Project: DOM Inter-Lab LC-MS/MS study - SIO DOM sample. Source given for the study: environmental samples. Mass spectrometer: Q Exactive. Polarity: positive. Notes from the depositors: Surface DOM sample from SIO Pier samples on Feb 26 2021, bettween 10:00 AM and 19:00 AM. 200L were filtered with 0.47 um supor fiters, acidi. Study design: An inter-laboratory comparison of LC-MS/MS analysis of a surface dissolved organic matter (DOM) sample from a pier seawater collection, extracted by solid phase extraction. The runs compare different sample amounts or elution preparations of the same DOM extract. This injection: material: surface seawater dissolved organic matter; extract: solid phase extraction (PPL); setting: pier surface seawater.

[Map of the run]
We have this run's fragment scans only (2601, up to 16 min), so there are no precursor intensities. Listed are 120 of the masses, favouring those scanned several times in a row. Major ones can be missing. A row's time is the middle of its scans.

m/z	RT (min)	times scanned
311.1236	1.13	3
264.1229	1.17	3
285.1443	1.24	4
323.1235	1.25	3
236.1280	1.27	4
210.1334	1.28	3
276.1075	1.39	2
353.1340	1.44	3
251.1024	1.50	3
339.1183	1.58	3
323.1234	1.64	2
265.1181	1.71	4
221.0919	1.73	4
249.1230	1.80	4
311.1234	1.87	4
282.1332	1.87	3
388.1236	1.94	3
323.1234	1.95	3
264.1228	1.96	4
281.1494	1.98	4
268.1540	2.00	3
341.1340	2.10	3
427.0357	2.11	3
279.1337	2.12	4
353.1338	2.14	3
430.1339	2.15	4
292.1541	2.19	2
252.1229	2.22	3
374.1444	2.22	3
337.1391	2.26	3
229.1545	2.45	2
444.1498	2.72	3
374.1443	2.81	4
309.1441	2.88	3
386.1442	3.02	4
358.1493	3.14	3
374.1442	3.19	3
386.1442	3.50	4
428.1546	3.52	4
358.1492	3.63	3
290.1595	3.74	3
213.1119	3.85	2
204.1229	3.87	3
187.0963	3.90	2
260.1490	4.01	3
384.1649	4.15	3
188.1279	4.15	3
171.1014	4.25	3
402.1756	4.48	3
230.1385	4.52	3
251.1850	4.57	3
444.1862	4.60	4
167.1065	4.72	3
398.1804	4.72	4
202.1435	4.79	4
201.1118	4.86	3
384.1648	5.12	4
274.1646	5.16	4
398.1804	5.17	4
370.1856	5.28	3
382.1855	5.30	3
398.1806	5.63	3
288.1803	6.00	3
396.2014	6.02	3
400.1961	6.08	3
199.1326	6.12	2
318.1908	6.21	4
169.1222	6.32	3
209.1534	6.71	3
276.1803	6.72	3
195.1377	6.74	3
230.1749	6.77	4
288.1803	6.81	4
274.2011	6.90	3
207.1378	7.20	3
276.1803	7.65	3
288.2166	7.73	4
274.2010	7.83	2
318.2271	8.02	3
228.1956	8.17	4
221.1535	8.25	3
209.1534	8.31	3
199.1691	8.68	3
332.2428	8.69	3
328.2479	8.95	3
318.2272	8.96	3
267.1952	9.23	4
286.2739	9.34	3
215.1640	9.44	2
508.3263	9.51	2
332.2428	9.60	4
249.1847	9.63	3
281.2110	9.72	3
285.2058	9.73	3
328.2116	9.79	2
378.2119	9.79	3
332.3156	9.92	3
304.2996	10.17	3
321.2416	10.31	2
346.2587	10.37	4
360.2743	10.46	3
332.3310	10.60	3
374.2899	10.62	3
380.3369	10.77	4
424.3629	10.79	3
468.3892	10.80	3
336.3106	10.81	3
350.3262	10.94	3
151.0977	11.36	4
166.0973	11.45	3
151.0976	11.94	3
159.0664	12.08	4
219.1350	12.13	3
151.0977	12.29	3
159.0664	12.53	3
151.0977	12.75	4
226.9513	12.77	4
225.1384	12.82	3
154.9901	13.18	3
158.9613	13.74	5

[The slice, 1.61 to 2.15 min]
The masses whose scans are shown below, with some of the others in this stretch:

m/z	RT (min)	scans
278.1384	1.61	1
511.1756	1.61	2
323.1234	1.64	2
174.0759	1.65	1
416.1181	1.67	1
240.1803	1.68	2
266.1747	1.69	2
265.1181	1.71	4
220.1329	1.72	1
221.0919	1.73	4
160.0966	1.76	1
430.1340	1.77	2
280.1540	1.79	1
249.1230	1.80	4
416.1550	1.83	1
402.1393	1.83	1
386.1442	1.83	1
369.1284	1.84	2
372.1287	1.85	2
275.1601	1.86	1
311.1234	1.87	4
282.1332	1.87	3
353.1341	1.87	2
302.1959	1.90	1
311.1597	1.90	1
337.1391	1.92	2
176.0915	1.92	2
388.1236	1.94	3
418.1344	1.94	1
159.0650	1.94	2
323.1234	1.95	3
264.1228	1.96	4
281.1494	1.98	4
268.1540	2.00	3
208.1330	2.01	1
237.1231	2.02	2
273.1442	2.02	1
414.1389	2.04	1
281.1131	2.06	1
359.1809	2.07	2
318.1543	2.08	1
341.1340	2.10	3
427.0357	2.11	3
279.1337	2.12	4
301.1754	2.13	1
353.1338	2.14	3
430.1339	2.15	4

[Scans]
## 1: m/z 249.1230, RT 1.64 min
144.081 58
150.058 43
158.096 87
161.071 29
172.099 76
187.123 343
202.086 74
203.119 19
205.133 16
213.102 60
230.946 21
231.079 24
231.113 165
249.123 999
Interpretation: The ion is C13H17N2O3+. Estimated probability 1.00.
Assigned peaks:
  144.081: C10H10N+
  158.096: C11H12N+ loss of C2H5NO3
  161.071: C9H9N2O+ loss of C4H8O2
  172.099: C11H12N2+•
  187.123: C12H15N2+ loss of CH2O3
  202.086: C12H12NO2+ loss of CH5NO
  203.119: C12H15N2O+ loss of CH2O2
  205.133: C12H17N2O+ loss of CO2
  213.102: C13H13N2O+ loss of 2 H2O
  231.113: C13H15N2O2+ loss of H2O
  249.123: C13H17N2O3+ precursor

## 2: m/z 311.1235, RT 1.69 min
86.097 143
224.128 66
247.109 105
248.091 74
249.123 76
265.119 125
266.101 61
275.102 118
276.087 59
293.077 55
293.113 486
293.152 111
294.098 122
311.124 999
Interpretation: Ion C14H19N2O6+, likely [M+H]+ of C14H18N2O6; structure open. Estimated probability 0.85.
Assigned peaks:
  86.097: C5H12N+
  224.128: C12H18NO3+ loss of C2HNO3
  248.091: C13H14NO4+ loss of CH5NO2
  249.123: C13H17N2O3+ loss of CH2O3
  265.119: C13H17N2O4+ loss of CH2O2
  266.101: C13H16NO5+ loss of CH3NO
  275.102: C14H15N2O4+ loss of 2 H2O
  276.087: C14H14NO5+ loss of H2O + NH3
  293.113: C14H17N2O5+ loss of H2O
  311.124: C14H19N2O6+ precursor

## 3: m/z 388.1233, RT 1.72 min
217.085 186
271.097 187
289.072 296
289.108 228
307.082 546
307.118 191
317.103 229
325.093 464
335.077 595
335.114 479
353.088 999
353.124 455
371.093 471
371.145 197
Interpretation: Ion C16H22NO10+, likely [M+NH4]+ of C16H18O10; structure open.

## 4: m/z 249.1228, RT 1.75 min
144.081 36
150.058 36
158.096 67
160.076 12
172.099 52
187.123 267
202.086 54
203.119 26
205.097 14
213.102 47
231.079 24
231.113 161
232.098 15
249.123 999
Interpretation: The ion is C13H17N2O3+. Estimated probability 1.00.
Assigned peaks:
  144.081: C10H10N+
  158.096: C11H12N+ loss of C2H5NO3
  160.076: C10H10NO+ loss of C3H7NO2
  172.099: C11H12N2+•
  187.123: C12H15N2+ loss of CH2O3
  202.086: C12H12NO2+ loss of CH5NO
  203.119: C12H15N2O+ loss of CH2O2
  205.097: C11H13N2O2+ loss of C2H4O
  213.102: C13H13N2O+ loss of 2 H2O
  231.113: C13H15N2O2+ loss of H2O
  232.098: C13H14NO3+ loss of NH3
  249.123: C13H17N2O3+ precursor

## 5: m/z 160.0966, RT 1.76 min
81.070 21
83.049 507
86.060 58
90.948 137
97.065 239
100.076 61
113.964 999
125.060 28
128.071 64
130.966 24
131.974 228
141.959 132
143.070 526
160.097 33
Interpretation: Ion C7H14NO3+, likely [M+NH4]+ of C7H10O3; structure open.

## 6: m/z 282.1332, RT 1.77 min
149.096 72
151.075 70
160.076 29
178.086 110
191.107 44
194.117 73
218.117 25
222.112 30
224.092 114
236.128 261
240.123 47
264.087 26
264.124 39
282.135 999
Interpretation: Ion C14H20NO5+, likely [M+H]+ of C14H19NO5; structure open. Estimated probability 0.95.
Candidates for C14H19NO5 [M+H]+, with the chance of each:
  CC(=O)C=CC=C(C)C1CNC(C(=O)O)C1CC(=O)O (in silico): 0.22
  other: 0.78
Assigned peaks:
  149.096: C10H13O+
  151.075: C9H11O2+
  160.076: C10H10NO+
  178.086: C10H12NO2+
  191.107: C12H15O2+ loss of C2H5NO3
  194.117: C11H16NO2+ loss of C3H4O3
  218.117: C13H16NO2+ loss of CH2O2 + H2O
  222.112: C12H16NO3+ loss of C2H4O2
  224.092: C11H14NO4+ loss of C3H6O
  236.128: C13H18NO3+ loss of CH2O2
  240.123: C12H18NO4+ loss of C2H2O
  282.135: C14H20NO5+ precursor

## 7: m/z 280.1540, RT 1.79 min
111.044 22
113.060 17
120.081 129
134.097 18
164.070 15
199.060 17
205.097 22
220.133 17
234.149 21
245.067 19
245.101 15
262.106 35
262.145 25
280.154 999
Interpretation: The ion is C15H22NO4+. Estimated probability 0.97.
Assigned peaks:
  111.044: C6H7O2+
  113.060: C6H9O2+
  120.081: C8H10N+
  134.097: C9H12N+
  164.070: C9H10NO2+
  220.133: C13H18NO2+ loss of C2H4O2
  234.149: C14H20NO2+ loss of CH2O2
  280.154: C15H22NO4+ precursor

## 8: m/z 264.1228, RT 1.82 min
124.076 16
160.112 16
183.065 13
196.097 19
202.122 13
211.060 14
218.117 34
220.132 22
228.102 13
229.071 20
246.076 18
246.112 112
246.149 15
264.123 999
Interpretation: The ion is C14H18NO4+. Estimated probability 1.00.
Assigned peaks:
  124.076: C7H10NO+
  160.112: C11H14N+
  183.065: C9H11O4+ loss of C5H7N
  196.097: C10H14NO3+ loss of C4H4O
  202.122: C13H16NO+ loss of CH2O3
  218.117: C13H16NO2+ loss of CH2O2
  228.102: C14H14NO2+ loss of 2 H2O
  246.112: C14H16NO3+ loss of H2O
  264.123: C14H18NO4+ precursor

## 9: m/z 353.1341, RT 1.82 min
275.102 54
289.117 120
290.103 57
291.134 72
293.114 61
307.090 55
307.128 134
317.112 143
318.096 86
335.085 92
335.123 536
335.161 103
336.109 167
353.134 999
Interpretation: Best ion formula, uncertain: C16H21N2O7+. Estimated probability 0.60.
Assigned peaks:
  275.102: C14H15N2O4+ loss of C2H6O3
  289.117: C15H17N2O4+ loss of CH2O2 + H2O
  291.134: C15H19N2O4+ loss of CH2O3
  293.114: C14H17N2O5+ loss of C2H4O2
  307.128: C15H19N2O5+ loss of CH2O2
  317.112: C16H17N2O5+ loss of 2 H2O
  318.096: C16H16NO6+ loss of H2O + NH3
  335.123: C16H19N2O6+ loss of H2O
  336.109: C16H18NO7+ loss of NH3
  353.134: C16H21N2O7+ precursor

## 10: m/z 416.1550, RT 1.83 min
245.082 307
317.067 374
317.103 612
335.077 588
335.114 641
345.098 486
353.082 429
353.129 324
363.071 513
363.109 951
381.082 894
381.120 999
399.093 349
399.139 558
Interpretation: Ion C18H26NO10+, likely [M+NH4]+ of C18H22O10; structure open.

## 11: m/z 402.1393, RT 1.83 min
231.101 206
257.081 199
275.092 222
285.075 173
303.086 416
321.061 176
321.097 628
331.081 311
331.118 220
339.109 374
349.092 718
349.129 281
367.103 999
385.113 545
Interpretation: Ion C17H24NO10+, likely [M+NH4]+ of C17H20O10; structure open. Estimated probability 0.97.
Assigned peaks:
  231.101: C14H15O3+
  257.081: C15H13O4+
  275.092: C15H15O5+
  285.075: C16H13O5+
  303.086: C16H15O6+
  321.061: C15H13O8+
  321.097: C16H17O7+
  331.081: C17H15O7+
  349.092: C17H17O8+ loss of 2 H2O + NH3
  367.103: C17H19O9+ loss of H2O + NH3
  385.113: C17H21O10+ loss of NH3

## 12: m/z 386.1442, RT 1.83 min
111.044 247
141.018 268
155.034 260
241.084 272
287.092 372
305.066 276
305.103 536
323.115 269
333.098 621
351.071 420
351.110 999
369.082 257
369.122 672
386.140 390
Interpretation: Ion C17H24NO9+, likely [M+NH4]+ of C17H20O9; structure open. Estimated probability 0.94.
Assigned peaks:
  111.044: C6H7O2+
  141.018: C6H5O4+
  155.034: C7H7O4+
  287.092: C16H15O5+
  305.066: C15H13O7+
  305.103: C16H17O6+
  386.140: C17H24NO9+ precursor

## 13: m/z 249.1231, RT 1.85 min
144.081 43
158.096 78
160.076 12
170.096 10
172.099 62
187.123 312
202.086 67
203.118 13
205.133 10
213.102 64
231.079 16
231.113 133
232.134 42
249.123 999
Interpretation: The ion is C13H17N2O3+. Estimated probability 1.00.
Assigned peaks:
  144.081: C10H10N+
  158.096: C11H12N+ loss of C2H5NO3
  172.099: C11H12N2+•
  187.123: C12H15N2+ loss of CH2O3
  202.086: C12H12NO2+ loss of CH5NO
  203.118: C12H15N2O+ loss of CH2O2
  213.102: C13H13N2O+ loss of 2 H2O
  231.113: C13H15N2O2+ loss of H2O
  249.123: C13H17N2O3+ precursor

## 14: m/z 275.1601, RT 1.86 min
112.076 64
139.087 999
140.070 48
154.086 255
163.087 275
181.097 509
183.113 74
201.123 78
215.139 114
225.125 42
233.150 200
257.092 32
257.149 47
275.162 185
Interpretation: The ion is C12H23N2O5+. Estimated probability 0.95.
Assigned peaks:
  112.076: C6H10NO+
  139.087: C7H11N2O+
  140.070: C7H10NO2+
  154.086: C8H12NO2+
  163.087: C9H11N2O+
  181.097: C9H13N2O2+
  183.113: C9H15N2O2+ loss of C3H8O3
  201.123: C9H17N2O3+ loss of C3H6O2
  215.139: C10H19N2O3+ loss of C2H4O2
  233.150: C10H21N2O4+ loss of C2H2O
  257.149: C12H21N2O4+ loss of H2O
  275.162: C12H23N2O5+ precursor

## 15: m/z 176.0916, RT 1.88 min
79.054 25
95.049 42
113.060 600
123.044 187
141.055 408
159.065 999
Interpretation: Ion C7H14NO4+, likely [M+NH4]+ of C7H10O4; structure open. Estimated probability 0.92.
Assigned peaks:
  95.049: C6H7O+
  113.060: C6H9O2+ loss of CH5NO2
  123.044: C7H7O2+ loss of 2 H2O + NH3
  141.055: C7H9O3+ loss of H2O + NH3
  159.065: C7H11O4+ loss of NH3

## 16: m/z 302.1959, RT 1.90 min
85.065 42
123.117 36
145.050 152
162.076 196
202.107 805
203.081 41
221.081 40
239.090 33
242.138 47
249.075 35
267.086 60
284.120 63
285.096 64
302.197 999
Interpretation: Likely CC1(C)CC(O)CC(C)(C)N1CCOC(=O)CCC(=O)O (C15H27NO5, [M+H]+). Estimated probability 0.70.
Candidates for C15H27NO5 [M+H]+, with the chance of each:
  CC1(C)CC(O)CC(C)(C)N1CCOC(=O)CCC(=O)O: 0.70
  other: 0.30
Assigned peaks:
  85.065: C5H9O+
  123.117: C9H15+
  145.050: C6H9O4+
  162.076: C6H12NO4+
  202.107: C9H16NO4+
  242.138: C12H20NO4+ loss of C3H8O
  302.197: C15H28NO5+ precursor

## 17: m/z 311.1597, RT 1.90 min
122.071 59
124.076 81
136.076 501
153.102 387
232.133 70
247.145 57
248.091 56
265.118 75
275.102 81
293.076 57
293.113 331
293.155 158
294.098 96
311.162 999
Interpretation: Precursor loses C2H6O to 265.118, CH2O2 + H2O to 247.145. Small ions: 153.102 C8H13N2O+, 136.076 C8H10NO+, 124.076 C7H10NO+, 122.071 C6H8N3+. No confident formula. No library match.

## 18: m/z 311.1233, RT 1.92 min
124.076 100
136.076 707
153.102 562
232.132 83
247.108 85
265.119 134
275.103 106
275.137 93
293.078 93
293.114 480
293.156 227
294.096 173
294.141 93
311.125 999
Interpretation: Ion C14H19N2O6+, likely [M+H]+ of C14H18N2O6; structure open. Estimated probability 0.74.
Assigned peaks:
  124.076: C7H10NO+
  136.076: C8H10NO+
  153.102: C8H13N2O+
  247.108: C13H15N2O3+ loss of CH2O2 + H2O
  265.119: C13H17N2O4+ loss of CH2O2
  275.103: C14H15N2O4+ loss of 2 H2O
  311.125: C14H19N2O6+ precursor

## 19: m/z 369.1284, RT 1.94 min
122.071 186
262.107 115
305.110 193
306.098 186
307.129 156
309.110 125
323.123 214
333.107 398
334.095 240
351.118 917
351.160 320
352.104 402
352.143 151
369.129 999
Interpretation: The ion is C16H21N2O8+. Estimated probability 0.94.
Assigned peaks:
  262.107: C14H16NO4+
  305.110: C12H19NO8+•
  306.098: C15H16NO6+ loss of CH5NO2
  307.129: C15H19N2O5+ loss of CH2O3
  323.123: C15H19N2O6+ loss of CH2O2
  351.118: C16H19N2O7+ loss of H2O
  369.129: C16H21N2O8+ precursor

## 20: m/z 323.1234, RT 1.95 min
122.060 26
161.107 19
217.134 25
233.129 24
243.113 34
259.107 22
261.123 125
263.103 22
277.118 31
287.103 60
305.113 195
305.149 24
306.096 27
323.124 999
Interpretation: The ion is C15H19N2O6+. Estimated probability 0.99.
Assigned peaks:
  122.060: C7H8NO+
  161.107: C10H13N2+
  217.134: C13H17N2O+
  233.129: C13H17N2O2+ loss of C2H2O4
  243.113: C14H15N2O2+ loss of CH4O4
  259.107: C14H15N2O3+ loss of CH2O2 + H2O
  261.123: C14H17N2O3+ loss of CH2O3
  263.103: C13H15N2O4+ loss of C2H4O2
  277.118: C14H17N2O4+ loss of CH2O2
  287.103: C15H15N2O4+ loss of 2 H2O
  305.113: C15H17N2O5+ loss of H2O
  306.096: C15H16NO6+ loss of NH3
  323.124: C15H19N2O6+ precursor

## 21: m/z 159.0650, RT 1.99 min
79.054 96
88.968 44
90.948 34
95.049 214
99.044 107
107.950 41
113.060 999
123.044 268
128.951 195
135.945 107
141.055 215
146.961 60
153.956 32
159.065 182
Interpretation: Comes out with scan 15, and together they fit one molecule, C7H10O4, as [M+NH4]+ there and [M+H]+ here. So this ion is probably C7H11O4+.
Assigned peaks:
  79.054: C6H7+ loss of CH4O4
  95.049: C6H7O+ loss of CH2O2 + H2O
  99.044: C5H7O2+ loss of C2H4O2
  113.060: C6H9O2+ loss of CH2O2
  123.044: C7H7O2+ loss of 2 H2O
  141.055: C7H9O3+ loss of H2O
  159.065: C7H11O4+ precursor

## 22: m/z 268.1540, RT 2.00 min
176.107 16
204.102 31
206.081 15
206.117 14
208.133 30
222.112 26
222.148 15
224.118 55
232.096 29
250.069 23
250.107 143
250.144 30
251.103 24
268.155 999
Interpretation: The ion is C14H22NO4+.

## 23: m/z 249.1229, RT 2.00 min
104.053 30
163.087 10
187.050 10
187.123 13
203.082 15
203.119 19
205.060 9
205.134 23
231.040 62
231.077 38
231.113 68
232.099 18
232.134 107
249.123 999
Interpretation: The ion is C13H17N2O3+.

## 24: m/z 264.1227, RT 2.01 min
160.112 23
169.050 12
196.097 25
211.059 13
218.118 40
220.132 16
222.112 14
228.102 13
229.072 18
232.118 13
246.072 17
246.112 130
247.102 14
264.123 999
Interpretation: The ion is C14H18NO4+. Estimated probability 1.00.
Assigned peaks:
  160.112: C11H14N+
  169.050: C8H9O4+ loss of C6H9N
  196.097: C10H14NO3+ loss of C4H4O
  218.118: C13H16NO2+ loss of CH2O2
  222.112: C12H16NO3+ loss of C2H2O
  228.102: C14H14NO2+ loss of 2 H2O
  246.112: C14H16NO3+ loss of H2O
  264.123: C14H18NO4+ precursor

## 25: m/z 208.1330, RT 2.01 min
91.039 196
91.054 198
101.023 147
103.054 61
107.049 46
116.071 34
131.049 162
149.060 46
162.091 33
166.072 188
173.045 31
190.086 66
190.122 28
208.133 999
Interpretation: The ion is C12H18NO2+.

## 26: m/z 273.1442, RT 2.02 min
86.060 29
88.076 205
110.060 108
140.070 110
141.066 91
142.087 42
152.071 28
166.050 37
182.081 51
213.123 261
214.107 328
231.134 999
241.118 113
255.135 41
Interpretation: The ion is C12H21N2O5+. Estimated probability 0.99.
Assigned peaks:
  88.076: C4H10NO+
  110.060: C6H8NO+
  140.070: C7H10NO2+
  141.066: C6H9N2O2+
  142.087: C7H12NO2+
  182.081: C9H12NO3+ loss of C3H9NO2
  213.123: C10H17N2O3+ loss of C2H4O2
  214.107: C10H16NO4+ loss of C2H5NO
  231.134: C10H19N2O4+ loss of C2H2O
  241.118: C11H17N2O4+ loss of CH4O
  255.135: C12H19N2O4+ loss of H2O

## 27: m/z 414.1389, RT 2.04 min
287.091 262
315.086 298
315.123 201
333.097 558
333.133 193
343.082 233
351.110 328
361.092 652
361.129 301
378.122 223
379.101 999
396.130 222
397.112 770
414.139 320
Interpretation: The ion is C18H24NO10+. Estimated probability 0.96.
Assigned peaks:
  287.091: C16H15O5+
  315.086: C17H15O6+
  333.097: C17H17O7+
  343.082: C18H15O7+
  361.092: C18H17O8+ loss of 2 H2O + NH3
  379.101: C18H19O9+ loss of H2O + NH3
  396.130: C18H22NO9+ loss of H2O
  397.112: C18H21O10+ loss of NH3
  414.139: C18H24NO10+ precursor

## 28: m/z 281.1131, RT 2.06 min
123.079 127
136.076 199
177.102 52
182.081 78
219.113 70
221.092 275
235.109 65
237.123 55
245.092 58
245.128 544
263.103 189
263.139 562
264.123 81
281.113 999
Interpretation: Best ion formula, uncertain: C13H17N2O5+. This spectrum alone may not be enough to confirm it.

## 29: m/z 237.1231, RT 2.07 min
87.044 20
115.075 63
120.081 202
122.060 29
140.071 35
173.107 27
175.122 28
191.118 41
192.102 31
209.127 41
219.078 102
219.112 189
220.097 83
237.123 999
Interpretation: The ion is C12H17N2O3+. Estimated probability 0.99.
Assigned peaks:
  87.044: C4H7O2+
  115.075: C6H11O2+
  120.081: C8H10N+
  122.060: C7H8NO+
  140.071: C7H10NO2+ loss of C5H7NO
  173.107: C11H13N2+ loss of CH2O2 + H2O
  175.122: C11H15N2+ loss of CH2O3
  191.118: C11H15N2O+ loss of CH2O2
  192.102: C11H14NO2+ loss of CH3NO
  219.112: C12H15N2O2+ loss of H2O
  220.097: C12H14NO3+ loss of NH3
  237.123: C12H17N2O3+ precursor

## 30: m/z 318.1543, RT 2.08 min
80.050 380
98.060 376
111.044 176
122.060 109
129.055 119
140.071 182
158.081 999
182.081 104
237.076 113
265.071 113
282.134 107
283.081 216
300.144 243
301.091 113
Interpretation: The ion is C14H24NO7+. Estimated probability 0.98.
Assigned peaks:
  80.050: C5H6N+
  98.060: C5H8NO+
  111.044: C6H7O2+
  122.060: C7H8NO+
  129.055: C6H9O3+
  140.071: C7H10NO2+
  158.081: C7H12NO3+
  182.081: C9H12NO3+
  237.076: C12H13O5+
  282.134: C14H20NO5+ loss of 2 H2O
  300.144: C14H22NO6+ loss of H2O

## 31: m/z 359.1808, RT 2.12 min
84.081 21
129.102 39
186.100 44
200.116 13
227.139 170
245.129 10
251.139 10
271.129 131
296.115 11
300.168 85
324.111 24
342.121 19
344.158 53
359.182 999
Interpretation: Ion C16H27N2O7+, likely [M+H]+ of C16H26N2O7; structure open. Estimated probability 0.74. Class: Carboxylic acids and derivatives.
Assigned peaks:
  84.081: C5H10N+
  129.102: C6H13N2O+
  227.139: C11H19N2O3+
  245.129: C14H17N2O2+
  251.139: C13H19N2O3+
  271.129: C12H19N2O5+ loss of C4H8O2
  300.168: C14H24N2O5+•
  344.158: C15H24N2O7+•
  359.182: C16H27N2O7+ precursor

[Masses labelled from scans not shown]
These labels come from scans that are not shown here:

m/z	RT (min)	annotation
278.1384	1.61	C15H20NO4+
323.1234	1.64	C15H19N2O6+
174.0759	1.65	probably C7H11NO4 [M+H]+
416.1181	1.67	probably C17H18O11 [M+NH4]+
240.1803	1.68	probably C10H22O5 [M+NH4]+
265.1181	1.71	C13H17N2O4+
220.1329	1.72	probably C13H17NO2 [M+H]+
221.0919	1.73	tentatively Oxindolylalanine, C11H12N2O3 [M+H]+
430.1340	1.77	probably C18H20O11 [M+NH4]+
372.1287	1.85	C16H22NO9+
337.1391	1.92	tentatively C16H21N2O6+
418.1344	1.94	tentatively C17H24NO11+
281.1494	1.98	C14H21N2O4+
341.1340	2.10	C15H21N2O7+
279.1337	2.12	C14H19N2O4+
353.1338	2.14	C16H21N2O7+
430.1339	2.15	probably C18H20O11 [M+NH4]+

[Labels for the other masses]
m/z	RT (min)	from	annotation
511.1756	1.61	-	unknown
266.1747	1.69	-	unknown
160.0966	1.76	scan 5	probably C7H10O3 [M+NH4]+
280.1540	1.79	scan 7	C15H22NO4+
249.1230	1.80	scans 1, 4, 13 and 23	C13H17N2O3+
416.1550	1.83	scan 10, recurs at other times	probably C18H22O10 [M+NH4]+ (perhaps background, or a peak's tail)
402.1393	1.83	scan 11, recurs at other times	probably C17H20O10 [M+NH4]+ (perhaps background, or a peak's tail)
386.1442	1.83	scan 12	probably C17H20O9 [M+NH4]+
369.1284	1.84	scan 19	C16H21N2O8+
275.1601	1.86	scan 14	C12H23N2O5+
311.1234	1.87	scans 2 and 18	probably C14H18N2O6 [M+H]+
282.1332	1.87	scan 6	probably C14H19NO5 [M+H]+
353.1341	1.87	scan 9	tentatively C16H21N2O7+
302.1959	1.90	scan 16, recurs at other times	likely CC1(C)CC(O)CC(C)(C)N1CCOC(=O)CCC(=O)O, C15H27NO5 [M+H]+, usually a lab contaminant (perhaps background, or a peak's tail)
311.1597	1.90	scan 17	unknown
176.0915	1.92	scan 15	probably C7H10O4 [M+NH4]+
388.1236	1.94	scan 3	probably C16H18O10 [M+NH4]+
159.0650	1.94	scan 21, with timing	probably [M+H]+ of the molecule that gives 176.0915 (C7H10O4)
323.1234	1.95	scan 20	C15H19N2O6+
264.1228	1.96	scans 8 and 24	C14H18NO4+
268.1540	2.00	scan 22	probably C14H22NO4+
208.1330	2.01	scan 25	probably C12H18NO2+
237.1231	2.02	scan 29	C12H17N2O3+
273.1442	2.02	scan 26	C12H21N2O5+
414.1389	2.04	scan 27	C18H24NO10+
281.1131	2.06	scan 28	tentatively C13H17N2O5+
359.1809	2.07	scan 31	probably C16H26N2O7 [M+H]+
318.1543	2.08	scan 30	C14H24NO7+
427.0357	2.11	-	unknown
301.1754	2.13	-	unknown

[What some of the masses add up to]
- At 1.92 min, 2 masses probably come from one molecule, C7H10O4: 176.0915 [M+NH4]+ and 159.0650 [M+H]+.